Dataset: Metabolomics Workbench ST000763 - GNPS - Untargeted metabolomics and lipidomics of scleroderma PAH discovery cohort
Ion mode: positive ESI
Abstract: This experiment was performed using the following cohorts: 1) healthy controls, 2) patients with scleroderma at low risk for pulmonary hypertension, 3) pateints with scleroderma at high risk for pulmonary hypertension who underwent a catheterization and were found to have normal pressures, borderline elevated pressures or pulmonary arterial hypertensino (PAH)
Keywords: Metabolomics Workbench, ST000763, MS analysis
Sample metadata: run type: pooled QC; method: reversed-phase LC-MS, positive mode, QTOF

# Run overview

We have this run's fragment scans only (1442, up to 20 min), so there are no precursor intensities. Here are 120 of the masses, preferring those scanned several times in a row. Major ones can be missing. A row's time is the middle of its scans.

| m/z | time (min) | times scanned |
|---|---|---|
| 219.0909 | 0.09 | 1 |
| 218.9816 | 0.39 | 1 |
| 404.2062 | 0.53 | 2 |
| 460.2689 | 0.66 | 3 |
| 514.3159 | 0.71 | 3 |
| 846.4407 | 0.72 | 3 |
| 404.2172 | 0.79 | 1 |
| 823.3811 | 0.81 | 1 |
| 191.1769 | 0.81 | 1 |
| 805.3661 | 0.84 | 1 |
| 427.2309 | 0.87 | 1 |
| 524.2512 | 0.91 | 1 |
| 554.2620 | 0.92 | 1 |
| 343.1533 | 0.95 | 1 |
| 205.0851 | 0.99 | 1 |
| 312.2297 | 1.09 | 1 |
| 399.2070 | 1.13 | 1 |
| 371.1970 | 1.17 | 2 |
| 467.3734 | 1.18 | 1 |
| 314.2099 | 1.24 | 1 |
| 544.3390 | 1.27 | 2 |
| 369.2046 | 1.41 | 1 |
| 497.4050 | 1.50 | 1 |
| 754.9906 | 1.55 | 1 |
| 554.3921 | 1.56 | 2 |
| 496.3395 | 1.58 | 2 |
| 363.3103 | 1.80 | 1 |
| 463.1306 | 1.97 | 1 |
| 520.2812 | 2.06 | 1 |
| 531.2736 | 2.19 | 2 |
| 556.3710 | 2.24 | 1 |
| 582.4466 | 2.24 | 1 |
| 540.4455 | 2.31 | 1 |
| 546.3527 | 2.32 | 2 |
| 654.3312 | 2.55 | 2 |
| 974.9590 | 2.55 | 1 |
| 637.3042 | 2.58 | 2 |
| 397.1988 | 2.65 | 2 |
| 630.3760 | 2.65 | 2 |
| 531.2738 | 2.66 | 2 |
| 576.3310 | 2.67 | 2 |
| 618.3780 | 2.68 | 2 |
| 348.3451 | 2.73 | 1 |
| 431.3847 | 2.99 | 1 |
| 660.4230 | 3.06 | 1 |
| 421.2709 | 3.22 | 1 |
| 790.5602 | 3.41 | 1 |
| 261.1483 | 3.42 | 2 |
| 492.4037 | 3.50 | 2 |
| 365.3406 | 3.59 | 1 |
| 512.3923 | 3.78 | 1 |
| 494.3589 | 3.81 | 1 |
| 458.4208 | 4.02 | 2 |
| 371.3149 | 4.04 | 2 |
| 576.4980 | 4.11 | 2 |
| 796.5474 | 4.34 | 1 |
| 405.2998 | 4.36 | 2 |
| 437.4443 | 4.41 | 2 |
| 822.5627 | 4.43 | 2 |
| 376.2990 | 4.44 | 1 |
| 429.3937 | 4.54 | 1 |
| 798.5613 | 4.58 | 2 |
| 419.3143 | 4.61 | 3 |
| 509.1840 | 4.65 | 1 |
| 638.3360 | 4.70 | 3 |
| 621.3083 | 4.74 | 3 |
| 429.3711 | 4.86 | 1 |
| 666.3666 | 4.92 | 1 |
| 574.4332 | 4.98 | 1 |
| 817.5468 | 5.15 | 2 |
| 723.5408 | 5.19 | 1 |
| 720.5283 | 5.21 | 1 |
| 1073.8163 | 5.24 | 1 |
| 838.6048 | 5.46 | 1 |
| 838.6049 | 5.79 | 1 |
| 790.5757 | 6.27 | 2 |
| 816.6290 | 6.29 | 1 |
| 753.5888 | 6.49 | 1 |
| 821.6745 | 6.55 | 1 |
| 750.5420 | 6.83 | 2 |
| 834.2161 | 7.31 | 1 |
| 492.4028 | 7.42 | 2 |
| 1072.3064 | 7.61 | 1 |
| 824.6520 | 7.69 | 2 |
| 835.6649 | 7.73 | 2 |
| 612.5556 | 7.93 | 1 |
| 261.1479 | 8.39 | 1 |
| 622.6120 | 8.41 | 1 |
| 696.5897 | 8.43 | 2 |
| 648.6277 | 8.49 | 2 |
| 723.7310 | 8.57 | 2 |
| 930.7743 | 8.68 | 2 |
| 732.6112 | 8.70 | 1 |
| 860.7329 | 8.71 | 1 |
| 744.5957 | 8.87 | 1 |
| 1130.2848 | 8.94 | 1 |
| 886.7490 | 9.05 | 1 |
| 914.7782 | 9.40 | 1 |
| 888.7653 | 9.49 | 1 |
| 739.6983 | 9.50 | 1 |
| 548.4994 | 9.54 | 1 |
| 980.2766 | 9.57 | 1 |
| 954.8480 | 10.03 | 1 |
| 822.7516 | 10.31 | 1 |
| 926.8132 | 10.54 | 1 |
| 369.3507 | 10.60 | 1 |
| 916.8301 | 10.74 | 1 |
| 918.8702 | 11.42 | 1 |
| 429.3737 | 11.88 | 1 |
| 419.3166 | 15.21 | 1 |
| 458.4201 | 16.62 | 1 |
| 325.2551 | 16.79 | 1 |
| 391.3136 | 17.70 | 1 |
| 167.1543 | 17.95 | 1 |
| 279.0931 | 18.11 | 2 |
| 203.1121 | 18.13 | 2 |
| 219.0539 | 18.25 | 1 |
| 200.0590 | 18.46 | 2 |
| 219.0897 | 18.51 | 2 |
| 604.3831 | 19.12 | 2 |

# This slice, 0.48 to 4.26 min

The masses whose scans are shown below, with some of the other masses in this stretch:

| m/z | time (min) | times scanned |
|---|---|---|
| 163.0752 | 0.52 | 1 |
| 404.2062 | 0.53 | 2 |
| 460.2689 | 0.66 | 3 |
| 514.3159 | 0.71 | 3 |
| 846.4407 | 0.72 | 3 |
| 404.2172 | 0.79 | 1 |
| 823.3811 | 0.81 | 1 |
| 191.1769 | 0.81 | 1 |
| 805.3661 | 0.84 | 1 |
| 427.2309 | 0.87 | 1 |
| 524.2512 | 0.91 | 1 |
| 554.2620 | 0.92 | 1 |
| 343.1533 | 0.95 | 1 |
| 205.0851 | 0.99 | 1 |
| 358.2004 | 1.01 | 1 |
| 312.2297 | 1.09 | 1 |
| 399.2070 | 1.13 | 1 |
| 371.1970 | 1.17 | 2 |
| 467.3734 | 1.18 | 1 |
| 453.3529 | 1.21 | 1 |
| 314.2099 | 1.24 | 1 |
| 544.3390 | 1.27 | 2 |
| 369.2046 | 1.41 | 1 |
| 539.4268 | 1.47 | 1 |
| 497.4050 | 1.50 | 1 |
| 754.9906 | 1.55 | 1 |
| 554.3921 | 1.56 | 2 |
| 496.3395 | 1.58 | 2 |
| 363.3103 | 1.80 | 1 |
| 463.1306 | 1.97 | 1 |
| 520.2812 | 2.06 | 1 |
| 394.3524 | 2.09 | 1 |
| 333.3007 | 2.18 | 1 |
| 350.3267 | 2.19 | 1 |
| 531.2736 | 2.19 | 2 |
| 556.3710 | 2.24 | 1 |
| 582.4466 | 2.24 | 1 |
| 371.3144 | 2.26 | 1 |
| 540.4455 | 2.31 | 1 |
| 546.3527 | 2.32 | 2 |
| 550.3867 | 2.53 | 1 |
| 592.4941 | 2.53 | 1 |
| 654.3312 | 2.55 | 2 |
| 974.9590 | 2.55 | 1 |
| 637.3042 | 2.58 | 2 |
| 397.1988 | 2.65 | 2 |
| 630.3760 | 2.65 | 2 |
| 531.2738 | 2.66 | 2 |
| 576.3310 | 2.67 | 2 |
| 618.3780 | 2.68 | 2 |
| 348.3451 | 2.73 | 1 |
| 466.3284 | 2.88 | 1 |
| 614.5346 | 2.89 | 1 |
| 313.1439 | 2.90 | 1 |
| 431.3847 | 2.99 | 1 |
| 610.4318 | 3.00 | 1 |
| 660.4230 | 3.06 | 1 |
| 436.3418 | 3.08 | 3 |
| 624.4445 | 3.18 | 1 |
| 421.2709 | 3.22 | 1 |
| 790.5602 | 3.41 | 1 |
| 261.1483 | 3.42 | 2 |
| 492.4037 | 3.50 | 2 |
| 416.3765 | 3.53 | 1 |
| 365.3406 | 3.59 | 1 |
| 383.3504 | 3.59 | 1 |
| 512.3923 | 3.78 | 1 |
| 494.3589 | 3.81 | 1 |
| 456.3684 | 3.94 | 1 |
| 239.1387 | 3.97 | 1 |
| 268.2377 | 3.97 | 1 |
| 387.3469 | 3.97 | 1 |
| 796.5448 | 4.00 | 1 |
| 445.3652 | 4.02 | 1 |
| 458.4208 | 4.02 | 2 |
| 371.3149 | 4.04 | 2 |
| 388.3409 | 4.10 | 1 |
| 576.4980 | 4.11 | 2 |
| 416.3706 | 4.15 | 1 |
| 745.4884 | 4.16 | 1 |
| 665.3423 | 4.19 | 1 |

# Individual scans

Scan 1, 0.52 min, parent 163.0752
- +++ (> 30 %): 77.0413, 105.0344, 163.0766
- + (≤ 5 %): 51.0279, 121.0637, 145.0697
Composition C10H11O2+; not identified further. Possibly formed in the source.
Peak formulas, by exact mass: m/z 105.0344 C7H5O+ loss of C3H6O; m/z 163.0766 precursor

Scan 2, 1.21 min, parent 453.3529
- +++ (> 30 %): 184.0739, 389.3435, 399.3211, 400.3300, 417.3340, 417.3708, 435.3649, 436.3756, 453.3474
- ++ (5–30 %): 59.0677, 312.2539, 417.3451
Precursor loses 2 H2O to 417.3340, 3 H2O to 399.3211. No confident formula. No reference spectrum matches.

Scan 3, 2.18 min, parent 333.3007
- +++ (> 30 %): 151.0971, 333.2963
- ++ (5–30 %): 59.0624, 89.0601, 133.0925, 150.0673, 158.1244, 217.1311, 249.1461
C19H41O4+; most likely C19H40O4 as [M+H]+. No structure assigned. Likely class: Organooxygen compounds.
Possible structures for C19H40O4 [M+H]+ (probability): 0.46 2-[2-(2-tridecoxyethoxy)ethoxy]ethanol, CCCCCCCCCCCCCOCCOCCOCCO; 0.04 2-[2-[2-(11-methyldodecoxy)ethoxy]ethoxy]ethanol, CC(C)CCCCCCCCCCOCCOCCOCCO; 0.50 something else
Peak formulas, by exact mass: m/z 151.0971 C6H15O4+ loss of C13H26

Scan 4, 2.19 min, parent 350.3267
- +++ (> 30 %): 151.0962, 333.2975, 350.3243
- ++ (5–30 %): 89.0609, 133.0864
Comes out with scan 3, and together they fit one molecule, C19H40O4, as [M+H]+ there and [M+NH4]+ here. [M+NH4]+ of C19H40O4; a weak lead is 2-[2-(2-tridecoxyethoxy)ethoxy]ethanol, CCCCCCCCCCCCCOCCOCCOCCO or something close to it. Likely class: Organooxygen compounds.
Peak formulas, by exact mass: m/z 151.0962 C6H15O4+ loss of C13H29N; m/z 350.3243 precursor

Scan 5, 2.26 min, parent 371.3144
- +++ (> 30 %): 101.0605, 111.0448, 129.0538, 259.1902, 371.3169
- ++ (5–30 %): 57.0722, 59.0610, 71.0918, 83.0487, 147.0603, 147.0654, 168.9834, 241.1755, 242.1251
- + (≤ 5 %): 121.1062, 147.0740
C22H43O4+; most likely C22H42O4 as [M+H]+. No structure assigned. Likely class: Fatty Acyls.
Peak formulas, by exact mass: m/z 83.0487 C5H7O+; m/z 101.0605 C5H9O2+; m/z 111.0448 C6H7O2+; m/z 129.0538 C6H9O3+; m/z 147.0654 C6H11O4+; m/z 259.1902 C14H27O4+ loss of C8H16; m/z 371.3169 precursor

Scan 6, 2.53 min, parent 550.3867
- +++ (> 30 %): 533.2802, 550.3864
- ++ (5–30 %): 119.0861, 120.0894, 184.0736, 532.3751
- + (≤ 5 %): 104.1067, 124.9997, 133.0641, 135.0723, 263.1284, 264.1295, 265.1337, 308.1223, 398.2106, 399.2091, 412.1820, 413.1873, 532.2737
LPC 20:1, C28H56NO7P, [M+H]+; lysophosphatidylcholine by its class-specific fragments.
Peak formulas, by exact mass: m/z 104.1067 C5H14NO+; m/z 119.0861 C9H11+; m/z 184.0736 C5H15NO4P+; m/z 532.3751 C28H55NO6P+ loss of H2O; m/z 550.3864 precursor

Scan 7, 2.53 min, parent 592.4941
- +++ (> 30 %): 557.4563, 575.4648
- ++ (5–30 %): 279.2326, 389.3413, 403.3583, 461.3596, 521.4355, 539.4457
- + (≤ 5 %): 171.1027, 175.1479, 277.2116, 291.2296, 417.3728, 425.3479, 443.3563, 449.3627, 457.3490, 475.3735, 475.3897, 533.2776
C36H66NO5+; most likely C36H62O5 as [M+NH4]+. No structure assigned.
Peak formulas, by exact mass: m/z 279.2326 C18H31O2+; m/z 389.3413 C26H45O2+; m/z 403.3583 C27H47O2+ loss of C9H19NO3; m/z 521.4355 C36H57O2+; m/z 539.4457 C36H59O3+ loss of 2 H2O + NH3; m/z 557.4563 C36H61O4+ loss of H2O + NH3; m/z 575.4648 C36H63O5+ loss of NH3

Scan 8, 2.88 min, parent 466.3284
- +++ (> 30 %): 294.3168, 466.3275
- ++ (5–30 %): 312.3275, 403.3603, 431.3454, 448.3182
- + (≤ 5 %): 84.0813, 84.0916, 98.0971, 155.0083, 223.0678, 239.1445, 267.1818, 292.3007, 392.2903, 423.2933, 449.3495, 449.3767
C23H49NO6P+; most likely C23H48NO6P as [M+H]+. No structure assigned. Likely class: Glycerophospholipids.
Peak formulas, by exact mass: m/z 239.1445 C17H19O+; m/z 294.3168 C20H40N+ loss of C3H9O6P; m/z 312.3275 C20H42NO+ loss of C3H7O5P; m/z 448.3182 C23H47NO5P+ loss of H2O; m/z 466.3275 precursor

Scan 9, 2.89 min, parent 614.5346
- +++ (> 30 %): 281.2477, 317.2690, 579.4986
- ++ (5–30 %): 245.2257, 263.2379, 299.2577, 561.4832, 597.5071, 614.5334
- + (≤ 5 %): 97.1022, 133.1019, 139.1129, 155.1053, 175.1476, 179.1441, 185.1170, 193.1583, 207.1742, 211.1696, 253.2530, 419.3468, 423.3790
C36H72NO6+; most likely C36H68O6 as [M+NH4]+. No structure assigned.
Peak formulas, by exact mass: m/z 245.2257 C18H29+; m/z 263.2379 C18H31O+; m/z 281.2477 C18H33O2+; m/z 299.2577 C18H35O3+; m/z 317.2690 C18H37O4+; m/z 579.4986 C36H67O5+ loss of H2O + NH3; m/z 597.5071 C36H69O6+ loss of NH3; m/z 614.5334 precursor

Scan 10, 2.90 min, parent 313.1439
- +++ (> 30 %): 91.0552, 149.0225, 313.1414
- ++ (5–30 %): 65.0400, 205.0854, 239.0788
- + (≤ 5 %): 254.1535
[M+H]+ of C19H20O4: Benzyl butyl phthalate, CCCCOC(=O)c1ccccc1C(=O)OCc1ccccc1, or an isomer much like it. Likely class: Benzene and substituted derivatives.
Possible structures for C19H20O4 [M+H]+ (probability): 0.42 Benzyl butyl phthalate, CCCCOC(=O)c1ccccc1C(=O)OCc1ccccc1; 0.58 something else
Peak formulas, by exact mass: m/z 91.0552 C7H7+; m/z 149.0225 C8H5O3+ loss of C11H16O; m/z 205.0854 C12H13O3+ loss of C7H8O; m/z 313.1414 precursor

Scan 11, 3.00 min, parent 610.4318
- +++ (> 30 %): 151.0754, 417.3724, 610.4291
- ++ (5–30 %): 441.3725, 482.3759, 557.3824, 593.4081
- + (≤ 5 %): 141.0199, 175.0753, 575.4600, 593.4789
C34H60NO8+; most likely C34H56O8 as [M+NH4]+. No structure assigned. Likely class: Prenol lipids.
Possible structures for C34H56O8 [M+NH4]+ (probability): 0.19 Cc1c(OC2OC(C(=O)O)C(O)C(O)C2O)cc2c(c1C)OC(C)(CCCC(C)CCCC(C)CCCC(C)C)CC2 (in silico); 0.81 something else
Peak formulas, by exact mass: m/z 151.0754 C9H11O2+; m/z 417.3724 C28H49O2+ loss of C6H11NO6; m/z 441.3725 C30H49O2+ loss of C4H11NO6; m/z 482.3759 C32H50O3+•; m/z 557.3824 C34H53O6+ loss of 2 H2O + NH3; m/z 593.4081 C34H57O8+ loss of NH3; m/z 610.4291 precursor

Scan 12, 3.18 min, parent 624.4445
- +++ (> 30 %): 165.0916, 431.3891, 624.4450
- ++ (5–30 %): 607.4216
C35H62NO8+; most likely C35H58O8 as [M+NH4]+. No structure assigned. Likely class: Prenol lipids.
Possible structures for C35H58O8 [M+NH4]+ (probability): 0.23 Cc1c(C)c2c(c(C)c1OC1OC(C(=O)O)C(O)C(O)C1O)CCC(C)(CCCC(C)CCCC(C)CCCC(C)C)O2 (in silico); 0.77 something else
Peak formulas, by exact mass: m/z 165.0916 C10H13O2+; m/z 431.3891 C29H51O2+ loss of C6H11NO6; m/z 607.4216 C35H59O8+ loss of NH3; m/z 624.4450 precursor

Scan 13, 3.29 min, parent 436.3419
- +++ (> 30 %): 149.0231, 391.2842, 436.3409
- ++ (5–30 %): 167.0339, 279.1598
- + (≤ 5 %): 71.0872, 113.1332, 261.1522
C26H46NO4+; most likely C26H42O4 as [M+NH4]+. No structure assigned. Likely class: Benzene and substituted derivatives.
Peak formulas, by exact mass: m/z 113.1332 C8H17+; m/z 149.0231 C8H5O3+; m/z 167.0339 C8H7O4+; m/z 279.1598 C16H23O4+ loss of C10H23N; m/z 391.2842 C24H39O4+ loss of C2H7N; m/z 436.3409 precursor

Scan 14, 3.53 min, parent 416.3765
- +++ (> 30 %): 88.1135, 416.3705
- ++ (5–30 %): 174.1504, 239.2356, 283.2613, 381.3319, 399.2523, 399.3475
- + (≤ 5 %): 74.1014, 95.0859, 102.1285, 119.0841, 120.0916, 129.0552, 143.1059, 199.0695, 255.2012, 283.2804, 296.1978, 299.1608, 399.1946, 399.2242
By mass alone: 129.0552 C6H9O3+, 102.1285 C6H16N+, 95.0859 C7H11+. No confident formula. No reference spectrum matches.

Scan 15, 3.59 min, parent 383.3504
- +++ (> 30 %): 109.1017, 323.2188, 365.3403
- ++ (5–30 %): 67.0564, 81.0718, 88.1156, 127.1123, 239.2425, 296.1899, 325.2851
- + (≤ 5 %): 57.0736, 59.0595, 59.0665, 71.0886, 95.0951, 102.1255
Composition C24H47O3+; not identified further.
Peak formulas, by exact mass: m/z 109.1017 C8H13+; m/z 127.1123 C8H15O+; m/z 365.3403 C24H45O2+ loss of H2O

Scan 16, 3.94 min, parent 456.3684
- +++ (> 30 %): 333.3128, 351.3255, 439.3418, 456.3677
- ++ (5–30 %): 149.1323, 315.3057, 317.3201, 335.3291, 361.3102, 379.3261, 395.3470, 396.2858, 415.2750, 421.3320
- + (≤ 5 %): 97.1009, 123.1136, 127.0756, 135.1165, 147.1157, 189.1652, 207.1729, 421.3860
C26H50NO5+; most likely C26H46O5 as [M+NH4]+. No structure assigned.
Possible structures for C26H46O5 [M+NH4]+ (probability): 0.46 CCCCCCCCCCCCCCCCCC=C1CC(CO)(COC(C)=O)OC1=O; 0.54 something else
Peak formulas, by exact mass: m/z 127.0756 C7H11O2+; m/z 149.1323 C11H17+; m/z 315.3057 C23H39+; m/z 317.3201 C23H41+ loss of C3H9NO5; m/z 335.3291 C23H43O+ loss of C3H7NO4; m/z 351.3255 C23H43O2+ loss of C3H7NO3; m/z 361.3102 C24H41O2+; m/z 421.3320 C26H45O4+ loss of H2O + NH3; m/z 439.3418 C26H47O5+ loss of NH3; m/z 456.3677 precursor

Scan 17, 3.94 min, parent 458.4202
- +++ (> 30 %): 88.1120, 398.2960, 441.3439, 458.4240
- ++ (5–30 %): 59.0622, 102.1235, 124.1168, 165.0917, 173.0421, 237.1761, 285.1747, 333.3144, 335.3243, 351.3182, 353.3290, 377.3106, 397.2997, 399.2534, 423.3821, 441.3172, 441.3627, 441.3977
By mass alone: 88.1120 C5H14N+. No confident formula. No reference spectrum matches.

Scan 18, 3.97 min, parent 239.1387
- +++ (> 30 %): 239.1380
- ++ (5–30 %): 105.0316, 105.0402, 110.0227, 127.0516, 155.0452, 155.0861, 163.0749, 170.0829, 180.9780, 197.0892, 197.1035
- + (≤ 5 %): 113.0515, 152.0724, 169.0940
Best ion formula, uncertain: C12H19N2O3+. Another ion of the same compound would help confirm this.

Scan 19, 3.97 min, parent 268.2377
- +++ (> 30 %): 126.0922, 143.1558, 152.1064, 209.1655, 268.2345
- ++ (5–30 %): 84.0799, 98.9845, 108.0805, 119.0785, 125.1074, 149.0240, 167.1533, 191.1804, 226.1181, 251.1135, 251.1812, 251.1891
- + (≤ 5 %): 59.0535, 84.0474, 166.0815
Precursor loses C3H9N to 209.1655. By mass alone: 126.0922 C7H12NO+, 125.1074 C7H13N2+, 108.0805 C7H10N+, 84.0799 C5H10N+. No confident formula. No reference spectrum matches.

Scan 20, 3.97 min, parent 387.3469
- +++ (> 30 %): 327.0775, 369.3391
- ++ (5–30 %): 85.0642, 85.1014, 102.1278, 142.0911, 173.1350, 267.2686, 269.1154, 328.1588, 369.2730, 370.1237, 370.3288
C23H47O4+; most likely C23H46O4 as [M+H]+. No structure assigned. This scan alone may not settle the call.
Peak formulas, by exact mass: m/z 85.0642 C5H9O+; m/z 85.1014 C6H13+; m/z 267.2686 C18H35O+ loss of C5H12O3; m/z 369.3391 C23H45O3+ loss of H2O

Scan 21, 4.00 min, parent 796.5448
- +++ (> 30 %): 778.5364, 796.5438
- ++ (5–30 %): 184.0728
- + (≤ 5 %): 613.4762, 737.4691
C44H79NO9P+; most likely C44H78NO9P as [M+H]+. No structure assigned.
Peak formulas, by exact mass: m/z 184.0728 C5H15NO4P+; m/z 613.4762 C39H66O3P+ loss of C5H13NO6; m/z 778.5364 C44H77NO8P+ loss of H2O; m/z 796.5438 precursor

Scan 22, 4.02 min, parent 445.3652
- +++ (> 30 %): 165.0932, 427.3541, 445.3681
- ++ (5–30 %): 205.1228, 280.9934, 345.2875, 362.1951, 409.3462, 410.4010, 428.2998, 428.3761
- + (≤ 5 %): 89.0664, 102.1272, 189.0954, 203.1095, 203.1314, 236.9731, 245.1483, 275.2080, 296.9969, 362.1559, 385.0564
Best ion formula, uncertain: C29H49O3+. This scan alone may not settle the call.

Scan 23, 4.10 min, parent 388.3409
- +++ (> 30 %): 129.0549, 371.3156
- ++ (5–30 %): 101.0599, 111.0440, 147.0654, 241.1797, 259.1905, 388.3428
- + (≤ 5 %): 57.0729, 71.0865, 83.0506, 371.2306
Composition C22H46NO4+; not identified further. Likely class: Fatty Acyls.
Peak formulas, by exact mass: m/z 101.0599 C5H9O2+; m/z 111.0440 C6H7O2+; m/z 129.0549 C6H9O3+; m/z 147.0654 C6H11O4+; m/z 259.1905 C14H27O4+ loss of C8H19N; m/z 371.3156 C22H43O4+ loss of NH3; m/z 388.3428 precursor

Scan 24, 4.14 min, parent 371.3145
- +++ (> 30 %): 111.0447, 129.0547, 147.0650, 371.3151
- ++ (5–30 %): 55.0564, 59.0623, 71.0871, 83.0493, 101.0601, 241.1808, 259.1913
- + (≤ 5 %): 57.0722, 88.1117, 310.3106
C22H42O4, seen as [M+H]+. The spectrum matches Di(2-ethylhexyl) adipate, CCCCC(CC)COC(=O)CCCCC(=O)OCC(CC)CCCC (MSI level 2). Belongs to Lipids and lipid-like molecules > Fatty Acyls.
Peak formulas, by exact mass: m/z 83.0493 C5H7O+; m/z 101.0601 C5H9O2+; m/z 111.0447 C6H7O2+; m/z 129.0547 C6H9O3+; m/z 147.0650 C6H11O4+; m/z 241.1808 C14H25O3+ (piece *C(=O)CCCCC(=O)OCC(CC)CCCC); m/z 259.1913 C14H27O4+ (piece *OC(=O)CCCCC(=O)OCC(CC)CCCC); m/z 371.3151 precursor

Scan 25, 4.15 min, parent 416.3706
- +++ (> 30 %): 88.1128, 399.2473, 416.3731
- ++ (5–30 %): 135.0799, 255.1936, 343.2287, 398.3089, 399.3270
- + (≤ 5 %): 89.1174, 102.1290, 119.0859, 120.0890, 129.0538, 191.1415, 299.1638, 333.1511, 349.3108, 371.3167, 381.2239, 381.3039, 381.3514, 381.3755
Best ion formula, uncertain: C24H50NO4+. This scan alone may not settle the call.

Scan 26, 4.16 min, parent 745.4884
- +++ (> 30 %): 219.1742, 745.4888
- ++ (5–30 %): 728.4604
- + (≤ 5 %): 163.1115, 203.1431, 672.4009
[M+NH4]+ of C44H61N3O6; best candidate, uncertain: CC(C)(C)c1cc(Cn2c(=O)n(Cc3cc(C(C)(C)C)c(O)c(C(C)(C)C)c3)c(=O)n(Cc3cc(C(C)(C)C)c(O)c(C(C)(C)C)c3)c2=O)ccc1O. Likely class: Benzene and substituted derivatives.
Possible structures for C44H61N3O6 [M+NH4]+ (probability): 0.67 CC(C)(C)c1cc(Cn2c(=O)n(Cc3cc(C(C)(C)C)c(O)c(C(C)(C)C)c3)c(=O)n(Cc3cc(C(C)(C)C)c(O)c(C(C)(C)C)c3)c2=O)ccc1O; 0.33 something else
Peak formulas, by exact mass: m/z 163.1115 C11H15O+; m/z 219.1742 C15H23O+; m/z 728.4604 C44H62N3O6+ loss of NH3; m/z 745.4888 precursor

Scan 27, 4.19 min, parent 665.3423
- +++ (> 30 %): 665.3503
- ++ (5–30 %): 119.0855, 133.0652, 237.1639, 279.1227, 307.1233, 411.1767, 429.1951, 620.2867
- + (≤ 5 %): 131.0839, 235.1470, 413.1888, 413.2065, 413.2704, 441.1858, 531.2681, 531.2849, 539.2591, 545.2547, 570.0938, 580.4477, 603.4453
Precursor loses C2H7N to 620.2867. By mass alone: 119.0855 C9H11+. No confident formula. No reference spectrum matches.

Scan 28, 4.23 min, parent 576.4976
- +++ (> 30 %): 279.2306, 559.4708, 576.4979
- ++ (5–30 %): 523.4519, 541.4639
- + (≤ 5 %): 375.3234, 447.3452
C36H66NO4+; most likely C36H62O4 as [M+NH4]+. No structure assigned. Likely class: Fatty Acyls.
Peak formulas, by exact mass: m/z 279.2306 C18H31O2+; m/z 523.4519 C36H59O2+ loss of 2 H2O + NH3; m/z 541.4639 C36H61O3+ loss of H2O + NH3; m/z 559.4708 C36H63O4+ loss of NH3; m/z 576.4979 precursor

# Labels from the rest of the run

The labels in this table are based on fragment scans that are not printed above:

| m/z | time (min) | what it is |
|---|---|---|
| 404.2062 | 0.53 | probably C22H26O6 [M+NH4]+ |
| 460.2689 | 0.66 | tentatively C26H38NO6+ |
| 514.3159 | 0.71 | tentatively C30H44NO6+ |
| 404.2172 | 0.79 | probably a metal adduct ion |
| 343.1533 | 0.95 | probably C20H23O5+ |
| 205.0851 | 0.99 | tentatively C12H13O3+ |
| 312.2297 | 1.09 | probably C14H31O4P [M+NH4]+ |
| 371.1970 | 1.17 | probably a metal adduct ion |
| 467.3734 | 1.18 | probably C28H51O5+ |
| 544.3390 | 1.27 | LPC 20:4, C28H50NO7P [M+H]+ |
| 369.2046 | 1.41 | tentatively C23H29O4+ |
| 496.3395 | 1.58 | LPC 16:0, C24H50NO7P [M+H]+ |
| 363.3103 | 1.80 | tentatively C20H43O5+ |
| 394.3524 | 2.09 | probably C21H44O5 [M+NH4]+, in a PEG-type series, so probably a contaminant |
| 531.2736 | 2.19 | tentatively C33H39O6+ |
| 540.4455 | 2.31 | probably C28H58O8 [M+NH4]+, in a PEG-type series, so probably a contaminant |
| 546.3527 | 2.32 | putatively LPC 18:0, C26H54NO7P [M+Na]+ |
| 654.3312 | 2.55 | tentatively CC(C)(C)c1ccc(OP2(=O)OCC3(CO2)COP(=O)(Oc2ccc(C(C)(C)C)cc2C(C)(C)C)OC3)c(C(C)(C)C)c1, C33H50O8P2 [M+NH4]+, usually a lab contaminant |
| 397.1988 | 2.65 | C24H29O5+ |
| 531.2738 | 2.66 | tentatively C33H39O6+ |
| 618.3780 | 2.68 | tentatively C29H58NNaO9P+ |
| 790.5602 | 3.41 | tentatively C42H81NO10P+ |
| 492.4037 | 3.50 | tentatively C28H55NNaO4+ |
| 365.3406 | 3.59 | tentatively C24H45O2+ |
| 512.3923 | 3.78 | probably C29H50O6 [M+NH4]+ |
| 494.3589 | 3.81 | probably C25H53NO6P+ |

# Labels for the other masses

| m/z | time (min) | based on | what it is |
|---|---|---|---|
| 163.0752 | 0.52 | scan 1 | probably C10H11O2+ |
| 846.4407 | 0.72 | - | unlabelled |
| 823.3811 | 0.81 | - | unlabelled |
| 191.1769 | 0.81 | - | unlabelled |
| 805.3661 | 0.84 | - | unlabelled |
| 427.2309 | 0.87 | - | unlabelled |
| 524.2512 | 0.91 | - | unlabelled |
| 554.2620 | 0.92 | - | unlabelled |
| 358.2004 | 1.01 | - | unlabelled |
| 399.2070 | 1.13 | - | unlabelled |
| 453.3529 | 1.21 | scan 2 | unlabelled |
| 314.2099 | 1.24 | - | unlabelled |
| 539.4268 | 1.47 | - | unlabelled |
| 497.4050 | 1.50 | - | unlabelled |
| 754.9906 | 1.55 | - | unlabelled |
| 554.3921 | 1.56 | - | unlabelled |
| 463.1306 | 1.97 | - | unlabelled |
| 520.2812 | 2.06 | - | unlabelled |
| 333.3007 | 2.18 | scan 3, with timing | probably [M+H]+ of the molecule that gives 350.3267 (tentatively 2-[2-(2-tridecoxyethoxy)ethoxy]ethanol or an isomer), usually a lab contaminant |
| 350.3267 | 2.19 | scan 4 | tentatively 2-[2-(2-tridecoxyethoxy)ethoxy]ethanol or an isomer, C19H40O4 [M+NH4]+, usually a lab contaminant |
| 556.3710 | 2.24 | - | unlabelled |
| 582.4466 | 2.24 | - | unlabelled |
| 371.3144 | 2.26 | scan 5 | probably C22H42O4 [M+H]+ |
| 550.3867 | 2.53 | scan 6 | LPC 20:1, C28H56NO7P [M+H]+ |
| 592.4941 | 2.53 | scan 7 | probably C36H62O5 [M+NH4]+ |
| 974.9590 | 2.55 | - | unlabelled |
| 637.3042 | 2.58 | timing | probably [M+H]+ of the molecule that gives 654.3312 (C33H50O8P2), usually a lab contaminant |
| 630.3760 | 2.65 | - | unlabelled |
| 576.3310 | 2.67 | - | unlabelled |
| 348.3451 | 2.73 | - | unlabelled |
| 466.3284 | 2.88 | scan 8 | probably C23H48NO6P [M+H]+ |
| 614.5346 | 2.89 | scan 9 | probably C36H68O6 [M+NH4]+ |
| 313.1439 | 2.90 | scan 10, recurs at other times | Benzyl butyl phthalate or an isomer, C19H20O4 [M+H]+, usually a lab contaminant (perhaps background, or a peak's tail) |
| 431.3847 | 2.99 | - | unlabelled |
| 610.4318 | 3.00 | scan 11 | probably C34H56O8 [M+NH4]+ |
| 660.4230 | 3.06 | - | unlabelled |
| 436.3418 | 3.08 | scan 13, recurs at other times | probably C26H42O4 [M+NH4]+ (perhaps background, or a peak's tail) |
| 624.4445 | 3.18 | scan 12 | probably C35H58O8 [M+NH4]+ |
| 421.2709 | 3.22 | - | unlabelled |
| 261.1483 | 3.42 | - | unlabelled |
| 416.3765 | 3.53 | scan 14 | unlabelled |
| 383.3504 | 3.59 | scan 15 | C24H47O3+ |
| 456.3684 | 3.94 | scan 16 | probably C26H46O5 [M+NH4]+ |
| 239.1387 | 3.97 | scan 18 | tentatively C12H19N2O3+ |
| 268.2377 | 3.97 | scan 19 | unlabelled |
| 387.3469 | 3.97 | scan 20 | probably C23H46O4 [M+H]+ |
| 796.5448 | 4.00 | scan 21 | probably C44H78NO9P [M+H]+ |
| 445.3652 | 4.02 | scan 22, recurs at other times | tentatively C29H49O3+ (perhaps background, or a peak's tail) |
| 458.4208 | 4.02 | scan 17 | unlabelled |
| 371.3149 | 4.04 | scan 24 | putatively Di(2-ethylhexyl) adipate, C22H42O4 [M+H]+, usually a lab contaminant |
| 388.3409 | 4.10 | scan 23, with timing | probably [M+NH4]+ of the molecule that gives 371.3149 (putatively Di(2-ethylhexyl) adipate), usually a lab contaminant |
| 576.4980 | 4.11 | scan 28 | probably C36H62O4 [M+NH4]+ |
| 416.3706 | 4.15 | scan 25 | tentatively C24H50NO4+ |
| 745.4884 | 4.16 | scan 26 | tentatively CC(C)(C)c1cc(Cn2c(=O)n(Cc3cc(C(C)(C)C)c(O)c(C(C)(C)C)c3)c(=O)n(Cc3cc(C(C)(C)C)c(O)c(C(C)(C)C)c3)c2=O)ccc1O, C44H61N3O6 [M+NH4]+, usually a lab contaminant |
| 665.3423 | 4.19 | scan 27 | unlabelled |

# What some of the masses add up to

- At 2.19 min, 2 masses probably come from one molecule, tentatively 2-[2-(2-tridecoxyethoxy)ethoxy]ethanol or an isomer (C19H40O4), usually a lab contaminant: 350.3267 [M+NH4]+ and 333.3007 [M+H]+.
- At 2.55 min, 2 masses probably come from one molecule, tentatively CC(C)(C)c1ccc(OP2(=O)OCC3(CO2)COP(=O)(Oc2ccc(C(C)(C)C)cc2C(C)(C)C)OC3)c(C(C)(C)C)c1 (C33H50O8P2), usually a lab contaminant: 654.3312 [M+NH4]+ and 637.3042 [M+H]+.
- At 4.04 min, 2 masses probably come from one molecule, putatively Di(2-ethylhexyl) adipate (C22H42O4), usually a lab contaminant: 371.3149 [M+H]+ and 388.3409 [M+NH4]+.